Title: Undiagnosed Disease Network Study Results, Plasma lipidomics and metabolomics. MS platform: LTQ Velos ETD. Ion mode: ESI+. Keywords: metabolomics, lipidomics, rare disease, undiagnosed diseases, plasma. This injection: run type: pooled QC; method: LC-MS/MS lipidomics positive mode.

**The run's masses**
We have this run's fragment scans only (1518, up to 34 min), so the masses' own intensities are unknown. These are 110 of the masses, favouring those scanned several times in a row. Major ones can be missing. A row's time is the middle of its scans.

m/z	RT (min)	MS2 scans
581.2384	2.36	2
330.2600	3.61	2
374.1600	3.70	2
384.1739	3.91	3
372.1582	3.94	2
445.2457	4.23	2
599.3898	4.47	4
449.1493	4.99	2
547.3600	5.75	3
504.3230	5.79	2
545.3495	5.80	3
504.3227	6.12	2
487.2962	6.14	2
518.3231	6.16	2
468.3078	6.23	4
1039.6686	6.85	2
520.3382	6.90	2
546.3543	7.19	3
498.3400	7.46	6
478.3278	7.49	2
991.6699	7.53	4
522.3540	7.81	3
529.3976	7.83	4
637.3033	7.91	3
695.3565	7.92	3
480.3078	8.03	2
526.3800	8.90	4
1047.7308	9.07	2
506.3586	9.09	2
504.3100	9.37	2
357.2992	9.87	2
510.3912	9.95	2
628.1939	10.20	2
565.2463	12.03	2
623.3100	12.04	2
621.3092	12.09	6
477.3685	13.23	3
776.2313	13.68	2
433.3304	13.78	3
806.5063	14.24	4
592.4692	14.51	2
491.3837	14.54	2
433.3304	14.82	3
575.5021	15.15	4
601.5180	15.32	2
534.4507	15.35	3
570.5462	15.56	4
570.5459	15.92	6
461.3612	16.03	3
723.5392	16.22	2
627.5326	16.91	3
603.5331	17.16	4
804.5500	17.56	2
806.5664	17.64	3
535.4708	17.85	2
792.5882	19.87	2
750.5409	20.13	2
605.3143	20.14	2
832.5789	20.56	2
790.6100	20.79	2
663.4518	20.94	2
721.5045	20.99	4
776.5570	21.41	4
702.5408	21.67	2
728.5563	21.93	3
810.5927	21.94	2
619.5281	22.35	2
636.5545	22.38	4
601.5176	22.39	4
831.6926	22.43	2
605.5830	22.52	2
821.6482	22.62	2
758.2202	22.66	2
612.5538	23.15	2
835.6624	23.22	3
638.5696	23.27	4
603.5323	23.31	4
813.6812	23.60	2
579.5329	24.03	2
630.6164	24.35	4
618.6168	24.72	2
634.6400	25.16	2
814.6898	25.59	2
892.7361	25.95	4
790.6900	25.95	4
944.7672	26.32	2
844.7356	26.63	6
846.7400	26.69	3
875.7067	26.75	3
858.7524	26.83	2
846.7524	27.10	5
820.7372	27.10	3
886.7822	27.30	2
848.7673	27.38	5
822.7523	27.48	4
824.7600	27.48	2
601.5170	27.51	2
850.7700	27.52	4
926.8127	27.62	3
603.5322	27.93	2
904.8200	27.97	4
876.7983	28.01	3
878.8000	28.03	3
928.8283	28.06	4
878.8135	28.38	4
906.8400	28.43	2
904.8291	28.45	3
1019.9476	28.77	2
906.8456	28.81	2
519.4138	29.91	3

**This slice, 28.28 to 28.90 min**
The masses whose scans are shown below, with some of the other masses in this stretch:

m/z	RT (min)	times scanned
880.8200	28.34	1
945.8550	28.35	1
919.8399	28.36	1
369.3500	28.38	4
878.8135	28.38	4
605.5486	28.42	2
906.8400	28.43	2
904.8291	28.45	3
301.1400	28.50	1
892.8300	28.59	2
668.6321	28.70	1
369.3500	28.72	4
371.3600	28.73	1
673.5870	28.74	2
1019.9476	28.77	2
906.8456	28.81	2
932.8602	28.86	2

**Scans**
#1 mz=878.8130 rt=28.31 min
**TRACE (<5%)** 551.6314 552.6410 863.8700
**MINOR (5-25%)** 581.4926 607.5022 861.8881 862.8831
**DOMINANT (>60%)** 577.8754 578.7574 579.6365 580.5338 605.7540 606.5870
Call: Best ion formula, uncertain: C55H108NO6+. This scan alone may not settle the call.

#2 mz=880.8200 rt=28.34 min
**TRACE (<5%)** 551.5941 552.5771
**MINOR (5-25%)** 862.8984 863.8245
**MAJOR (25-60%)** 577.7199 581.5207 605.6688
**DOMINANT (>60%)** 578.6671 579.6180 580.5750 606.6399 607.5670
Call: Composition C55H108NO6+; not identified further. The selected precursor is its M+2 isotope peak.

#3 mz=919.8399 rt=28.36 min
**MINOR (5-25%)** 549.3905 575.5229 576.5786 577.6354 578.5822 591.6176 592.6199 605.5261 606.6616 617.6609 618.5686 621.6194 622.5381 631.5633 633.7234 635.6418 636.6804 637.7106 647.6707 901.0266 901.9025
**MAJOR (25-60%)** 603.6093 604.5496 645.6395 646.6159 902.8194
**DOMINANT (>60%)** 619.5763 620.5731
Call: Composition C57H111N2O6+; not identified further. Another ion of the same compound would help confirm this.
Annotated peaks:
  575.5229: C34H71O6+
  591.6176: C39H79N2O+
  603.6093: C41H79O2+
  604.5496: C35H74NO6+
  605.5261: C37H69N2O4+
  617.6609: C43H85O+
  618.5686: C36H76NO6+
  619.5763: C39H75N2O3+
  621.6194: C41H81O3+
  622.5381: C38H72NO5+
  635.6418: C41H83N2O2+
  646.6159: C42H80NO3+
  647.6707: C44H87O2+
  902.8194: C57H108NO6+ (loss of NH3)

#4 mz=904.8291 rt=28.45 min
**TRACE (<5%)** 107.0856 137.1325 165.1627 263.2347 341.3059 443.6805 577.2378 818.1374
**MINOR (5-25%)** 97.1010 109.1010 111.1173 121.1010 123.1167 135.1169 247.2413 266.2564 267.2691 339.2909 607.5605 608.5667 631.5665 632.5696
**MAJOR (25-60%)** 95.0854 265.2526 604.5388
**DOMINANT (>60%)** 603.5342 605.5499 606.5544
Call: [M+NH4]+ of TG 54:2, C57H106O6 (rule-based lipid annotation).
Annotated peaks:
  95.0854: C7H11+
  97.1010: C7H13+
  107.0856: C8H11+
  109.1010: C8H13+
  111.1173: C8H15+
  121.1010: C9H13+
  123.1167: C9H15+
  135.1169: C10H15+
  137.1325: C10H17+
  247.2413: C18H31+
  265.2526: C18H33O+
  267.2691: C18H35O+
  339.2909: C21H39O3+
  341.3059: C21H41O3+
  603.5342: C39H71O4+
  605.5499: C39H73O4+
  631.5665: C41H75O4+

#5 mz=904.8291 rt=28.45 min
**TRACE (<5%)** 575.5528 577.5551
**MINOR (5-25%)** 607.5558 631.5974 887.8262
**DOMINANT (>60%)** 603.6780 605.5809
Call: Composition C57H110NO6+; not identified further. This scan alone may not settle the call.

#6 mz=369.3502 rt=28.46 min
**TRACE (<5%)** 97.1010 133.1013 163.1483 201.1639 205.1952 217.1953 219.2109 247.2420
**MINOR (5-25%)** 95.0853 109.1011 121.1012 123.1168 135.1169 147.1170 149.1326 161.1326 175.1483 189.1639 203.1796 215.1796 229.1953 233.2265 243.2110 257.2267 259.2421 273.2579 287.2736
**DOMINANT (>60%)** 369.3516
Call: Composition C27H45+; not identified further. Class: Steroids and steroid derivatives.
Annotated peaks:
  95.0853: C7H11+
  97.1010: C7H13+
  109.1011: C8H13+
  121.1012: C9H13+
  123.1168: C9H15+
  133.1013: C10H13+
  135.1169: C10H15+
  147.1170: C11H15+
  149.1326: C11H17+
  161.1326: C12H17+
  163.1483: C12H19+
  175.1483: C13H19+
  189.1639: C14H21+
  201.1639: C15H21+
  203.1796: C15H23+
  205.1952: C15H25+
  215.1796: C16H23+
  217.1953: C16H25+
  219.2109: C16H27+
  229.1953: C17H25+
  233.2265: C17H29+
  243.2110: C18H27+
  247.2420: C18H31+
  257.2267: C19H29+
  259.2421: C19H31+
  273.2579: C20H33+ (loss of C7H12)
  287.2736: C21H35+ (loss of C6H10)
  369.3516: precursor

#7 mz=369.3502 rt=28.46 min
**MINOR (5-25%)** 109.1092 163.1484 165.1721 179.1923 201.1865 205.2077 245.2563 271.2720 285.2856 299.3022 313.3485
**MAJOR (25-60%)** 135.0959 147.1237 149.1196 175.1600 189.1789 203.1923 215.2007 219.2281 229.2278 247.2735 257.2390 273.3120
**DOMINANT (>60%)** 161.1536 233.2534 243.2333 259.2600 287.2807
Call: Best ion formula, uncertain: C27H45+. This scan alone may not settle the call. Some main peaks are unassigned, so the spectrum may be mixed.

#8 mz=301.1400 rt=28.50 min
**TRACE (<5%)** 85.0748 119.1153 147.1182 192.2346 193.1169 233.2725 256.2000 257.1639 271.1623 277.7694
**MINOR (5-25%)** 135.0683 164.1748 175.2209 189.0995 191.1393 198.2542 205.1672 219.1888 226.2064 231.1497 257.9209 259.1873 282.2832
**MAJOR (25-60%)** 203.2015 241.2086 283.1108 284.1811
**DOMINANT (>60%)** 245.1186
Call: Best ion formula, uncertain: C16H22NaO4+.

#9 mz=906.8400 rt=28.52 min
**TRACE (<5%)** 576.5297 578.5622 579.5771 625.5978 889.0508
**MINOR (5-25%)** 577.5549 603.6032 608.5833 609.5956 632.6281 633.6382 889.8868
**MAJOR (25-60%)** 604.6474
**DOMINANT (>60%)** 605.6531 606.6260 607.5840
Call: Best ion formula, uncertain: C57H110NO6+. The selected precursor is its M+2 isotope peak.

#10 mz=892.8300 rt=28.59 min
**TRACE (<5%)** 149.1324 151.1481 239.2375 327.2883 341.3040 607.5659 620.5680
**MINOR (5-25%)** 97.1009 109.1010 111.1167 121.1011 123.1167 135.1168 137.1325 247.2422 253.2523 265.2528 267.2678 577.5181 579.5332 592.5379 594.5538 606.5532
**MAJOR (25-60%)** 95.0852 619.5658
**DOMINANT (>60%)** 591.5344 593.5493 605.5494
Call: Level 3: TG 53:1 | C56H106O6 | [M+NH4]+.
Annotated peaks:
  95.0852: C7H11+
  97.1009: C7H13+
  109.1010: C8H13+
  111.1167: C8H15+
  121.1011: C9H13+
  123.1167: C9H15+
  135.1168: C10H15+
  137.1325: C10H17+
  149.1324: C11H17+
  247.2422: C18H31+
  253.2523: C17H33O+
  265.2528: C18H33O+
  267.2678: C18H35O+
  577.5181: C37H69O4+
  579.5332: C37H71O4+
  591.5344: C38H71O4+
  593.5493: C38H73O4+
  605.5494: C39H73O4+
  607.5659: C39H75O4+
  619.5658: C40H75O4+

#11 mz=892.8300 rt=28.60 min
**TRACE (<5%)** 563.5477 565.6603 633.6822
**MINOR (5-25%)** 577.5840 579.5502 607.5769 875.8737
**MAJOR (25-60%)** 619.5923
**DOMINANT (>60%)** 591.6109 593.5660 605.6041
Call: Best ion formula, uncertain: C56H110NO6+. This scan alone may not settle the call.

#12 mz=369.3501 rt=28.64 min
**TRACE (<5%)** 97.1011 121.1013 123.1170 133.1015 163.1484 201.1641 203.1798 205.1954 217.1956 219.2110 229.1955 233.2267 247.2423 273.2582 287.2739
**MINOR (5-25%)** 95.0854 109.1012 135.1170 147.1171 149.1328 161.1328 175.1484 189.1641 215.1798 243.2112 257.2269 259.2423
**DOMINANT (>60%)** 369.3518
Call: Composition C27H45+; not identified further. Class: Steroids and steroid derivatives.
Annotated peaks:
  95.0854: C7H11+
  97.1011: C7H13+
  109.1012: C8H13+
  121.1013: C9H13+
  123.1170: C9H15+
  133.1015: C10H13+
  135.1170: C10H15+
  147.1171: C11H15+
  149.1328: C11H17+
  161.1328: C12H17+
  163.1484: C12H19+
  175.1484: C13H19+
  189.1641: C14H21+
  201.1641: C15H21+
  203.1798: C15H23+
  205.1954: C15H25+
  215.1798: C16H23+
  217.1956: C16H25+
  219.2110: C16H27+
  229.1955: C17H25+
  233.2267: C17H29+
  243.2112: C18H27+
  247.2423: C18H31+
  257.2269: C19H29+
  259.2423: C19H31+
  273.2582: C20H33+ (loss of C7H12)
  287.2739: C21H35+ (loss of C6H10)
  369.3518: precursor

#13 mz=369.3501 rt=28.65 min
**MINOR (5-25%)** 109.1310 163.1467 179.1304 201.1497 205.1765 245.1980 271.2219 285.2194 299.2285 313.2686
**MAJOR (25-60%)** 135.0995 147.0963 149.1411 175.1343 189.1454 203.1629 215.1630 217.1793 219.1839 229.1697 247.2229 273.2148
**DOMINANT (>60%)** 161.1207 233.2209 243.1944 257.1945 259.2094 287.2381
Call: Best ion formula, uncertain: C27H45+. This scan alone may not settle the call. Some main peaks are unassigned, so the spectrum may be mixed.

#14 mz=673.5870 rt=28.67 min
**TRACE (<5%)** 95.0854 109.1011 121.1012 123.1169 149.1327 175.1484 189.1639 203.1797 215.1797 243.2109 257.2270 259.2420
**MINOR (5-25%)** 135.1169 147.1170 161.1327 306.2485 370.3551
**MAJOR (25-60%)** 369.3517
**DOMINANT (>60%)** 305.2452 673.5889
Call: Ion C45H78NaO2+, likely [M+Na]+ of C45H78O2; structure open. Class: Steroids and steroid derivatives.
Annotated peaks:
  109.1011: C8H13+
  135.1169: C10H15+
  147.1170: C11H15+
  149.1327: C11H17+
  161.1327: C12H17+
  175.1484: C13H19+
  305.2452: C18H34NaO2+
  369.3517: C27H45+
  673.5889: precursor

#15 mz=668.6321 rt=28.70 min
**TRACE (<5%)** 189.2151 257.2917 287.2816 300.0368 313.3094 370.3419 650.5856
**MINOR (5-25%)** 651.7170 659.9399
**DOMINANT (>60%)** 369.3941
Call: Appears at about the same time as scan 14, and together they fit one molecule, C45H78O2, as [M+Na]+ there and [M+NH4]+ here. So this ion is probably C45H82NO2+.

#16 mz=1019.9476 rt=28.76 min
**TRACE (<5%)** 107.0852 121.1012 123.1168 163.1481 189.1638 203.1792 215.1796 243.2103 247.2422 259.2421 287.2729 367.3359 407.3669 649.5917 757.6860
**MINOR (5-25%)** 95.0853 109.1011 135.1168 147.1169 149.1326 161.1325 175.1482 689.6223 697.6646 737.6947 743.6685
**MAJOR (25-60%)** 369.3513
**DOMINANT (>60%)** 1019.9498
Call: Ion C72H123O2+, likely [M+H]+ of C72H122O2; structure open. This scan alone may not settle the call.
Candidates for C72H122O2 [M+H]+, with the chance of each:
  CC(C)CCCC(C)C1CCC2C3CC=C4CC(CCCCCCCCC=CCCCCCCCC(=O)OC5CCC6(C)C(=CCC7C6CCC6(C)C(C(C)CCCC(C)C)CCC76)C5)CCC4(C)C3CCC12C 25%
  other 75%
Annotated peaks:
  95.0853: C7H11+
  107.0852: C8H11+
  109.1011: C8H13+
  121.1012: C9H13+
  123.1168: C9H15+
  135.1168: C10H15+
  147.1169: C11H15+
  149.1326: C11H17+
  161.1325: C12H17+
  163.1481: C12H19+
  175.1482: C13H19+
  189.1638: C14H21+
  203.1792: C15H23+
  215.1796: C16H23+
  243.2103: C18H27+
  247.2422: C18H31+
  259.2421: C19H31+
  287.2729: C21H35+
  367.3359: C27H43+
  369.3513: C27H45+
  407.3669: C30H47+
  649.5917: C45H77O2+
  689.6223: C48H81O2+
  697.6646: C51H85+
  737.6947: C54H89+
  743.6685: C52H87O2+
  757.6860: C53H89O2+
  1019.9498: precursor

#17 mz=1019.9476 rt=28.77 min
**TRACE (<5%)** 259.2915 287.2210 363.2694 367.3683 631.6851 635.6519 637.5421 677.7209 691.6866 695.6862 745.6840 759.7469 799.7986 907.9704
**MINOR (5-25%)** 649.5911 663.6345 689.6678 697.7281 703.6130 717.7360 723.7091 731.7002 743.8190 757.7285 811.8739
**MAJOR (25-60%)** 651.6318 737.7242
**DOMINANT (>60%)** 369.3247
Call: Best ion formula, uncertain: C72H123O2+. This scan alone may not settle the call. Some main peaks are unassigned, so the spectrum may be mixed.

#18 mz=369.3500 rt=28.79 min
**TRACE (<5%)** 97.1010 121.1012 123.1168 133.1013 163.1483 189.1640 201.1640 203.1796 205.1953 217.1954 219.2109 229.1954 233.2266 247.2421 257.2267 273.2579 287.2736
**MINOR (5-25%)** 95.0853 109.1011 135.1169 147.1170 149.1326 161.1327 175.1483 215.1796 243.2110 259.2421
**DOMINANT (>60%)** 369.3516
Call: Composition C27H45+; not identified further. Class: Steroids and steroid derivatives.
Annotated peaks:
  95.0853: C7H11+
  97.1010: C7H13+
  109.1011: C8H13+
  121.1012: C9H13+
  123.1168: C9H15+
  133.1013: C10H13+
  135.1169: C10H15+
  147.1170: C11H15+
  149.1326: C11H17+
  161.1327: C12H17+
  163.1483: C12H19+
  175.1483: C13H19+
  189.1640: C14H21+
  201.1640: C15H21+
  203.1796: C15H23+
  205.1953: C15H25+
  215.1796: C16H23+
  217.1954: C16H25+
  219.2109: C16H27+
  229.1954: C17H25+
  233.2266: C17H29+
  243.2110: C18H27+
  247.2421: C18H31+
  257.2267: C19H29+
  259.2421: C19H31+
  273.2579: C20H33+ (loss of C7H12)
  287.2736: C21H35+ (loss of C6H10)
  369.3516: precursor

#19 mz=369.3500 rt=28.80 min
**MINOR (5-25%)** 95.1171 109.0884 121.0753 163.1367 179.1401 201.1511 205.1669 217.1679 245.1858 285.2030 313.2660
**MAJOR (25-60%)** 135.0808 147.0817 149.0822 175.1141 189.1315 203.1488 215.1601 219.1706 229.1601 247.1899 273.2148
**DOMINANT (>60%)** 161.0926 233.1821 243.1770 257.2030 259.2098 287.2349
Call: Composition C27H45+; not identified further. This scan alone may not settle the call. Some main peaks are unassigned, so the spectrum may be mixed.

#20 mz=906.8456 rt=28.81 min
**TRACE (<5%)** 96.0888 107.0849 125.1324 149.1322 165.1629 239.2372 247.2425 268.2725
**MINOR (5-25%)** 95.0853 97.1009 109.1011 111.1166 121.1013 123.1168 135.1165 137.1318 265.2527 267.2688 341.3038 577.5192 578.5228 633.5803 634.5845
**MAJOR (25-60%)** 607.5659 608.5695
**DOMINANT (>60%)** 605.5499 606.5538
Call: triacylglycerol; TG 54:1; C57H108O6; [M+NH4]+. Sum composition; the individual chains are not resolved.
Annotated peaks:
  95.0853: C7H11+
  97.1009: C7H13+
  109.1011: C8H13+
  111.1166: C8H15+
  121.1013: C9H13+
  123.1168: C9H15+
  135.1165: C10H15+
  137.1318: C10H17+
  247.2425: C18H31+
  265.2527: C18H33O+
  267.2688: C18H35O+
  341.3038: C21H41O3+
  577.5192: C37H69O4+
  605.5499: C39H73O4+
  607.5659: C39H75O4+
  633.5803: C41H77O4+

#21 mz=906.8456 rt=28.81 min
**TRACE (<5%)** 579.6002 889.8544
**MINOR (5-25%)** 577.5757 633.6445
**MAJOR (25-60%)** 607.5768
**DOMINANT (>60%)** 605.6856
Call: Best ion formula, uncertain: C57H112NO6+.

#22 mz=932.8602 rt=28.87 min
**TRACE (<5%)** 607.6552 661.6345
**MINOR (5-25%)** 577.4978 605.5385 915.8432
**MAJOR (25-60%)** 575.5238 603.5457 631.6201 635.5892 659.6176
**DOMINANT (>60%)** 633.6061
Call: Best ion formula, uncertain: C59H114NO6+. Class: Glycerolipids.
Annotated peaks:
  575.5238: C34H71O6+
  605.5385: C38H71NO4+•
  659.6176: C40H83O6+

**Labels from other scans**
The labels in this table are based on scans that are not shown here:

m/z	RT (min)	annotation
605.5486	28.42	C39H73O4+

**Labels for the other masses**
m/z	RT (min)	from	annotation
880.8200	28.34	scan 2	perhaps an isotope peak of C55H108NO6+
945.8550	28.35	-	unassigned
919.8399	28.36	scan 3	probably C57H111N2O6+
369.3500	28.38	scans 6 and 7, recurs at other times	C27H45+ (perhaps background, or a peak's tail)
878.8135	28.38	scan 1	tentatively C55H108NO6+
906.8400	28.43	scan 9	perhaps an isotope peak of C57H110NO6+
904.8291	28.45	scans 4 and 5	TG 54:2, C57H106O6 [M+NH4]+
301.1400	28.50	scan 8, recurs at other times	tentatively C16H22NaO4+ (perhaps background, or a peak's tail)
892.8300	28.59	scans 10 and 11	TG 53:1, C56H106O6 [M+NH4]+
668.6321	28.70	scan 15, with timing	probably [M+NH4]+ of the molecule that gives 673.5870 (C45H78O2)
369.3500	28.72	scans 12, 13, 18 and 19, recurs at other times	C27H45+ (perhaps background, or a peak's tail)
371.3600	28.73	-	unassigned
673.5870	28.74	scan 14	probably C45H78O2 [M+Na]+
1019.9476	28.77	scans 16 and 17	probably C72H122O2 [M+H]+
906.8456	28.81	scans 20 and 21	TG 54:1, C57H108O6 [M+NH4]+
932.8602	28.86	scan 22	tentatively C59H114NO6+

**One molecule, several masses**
- At 28.74 min, 2 masses probably come from one molecule, C45H78O2: 673.5870 [M+Na]+ and 668.6321 [M+NH4]+.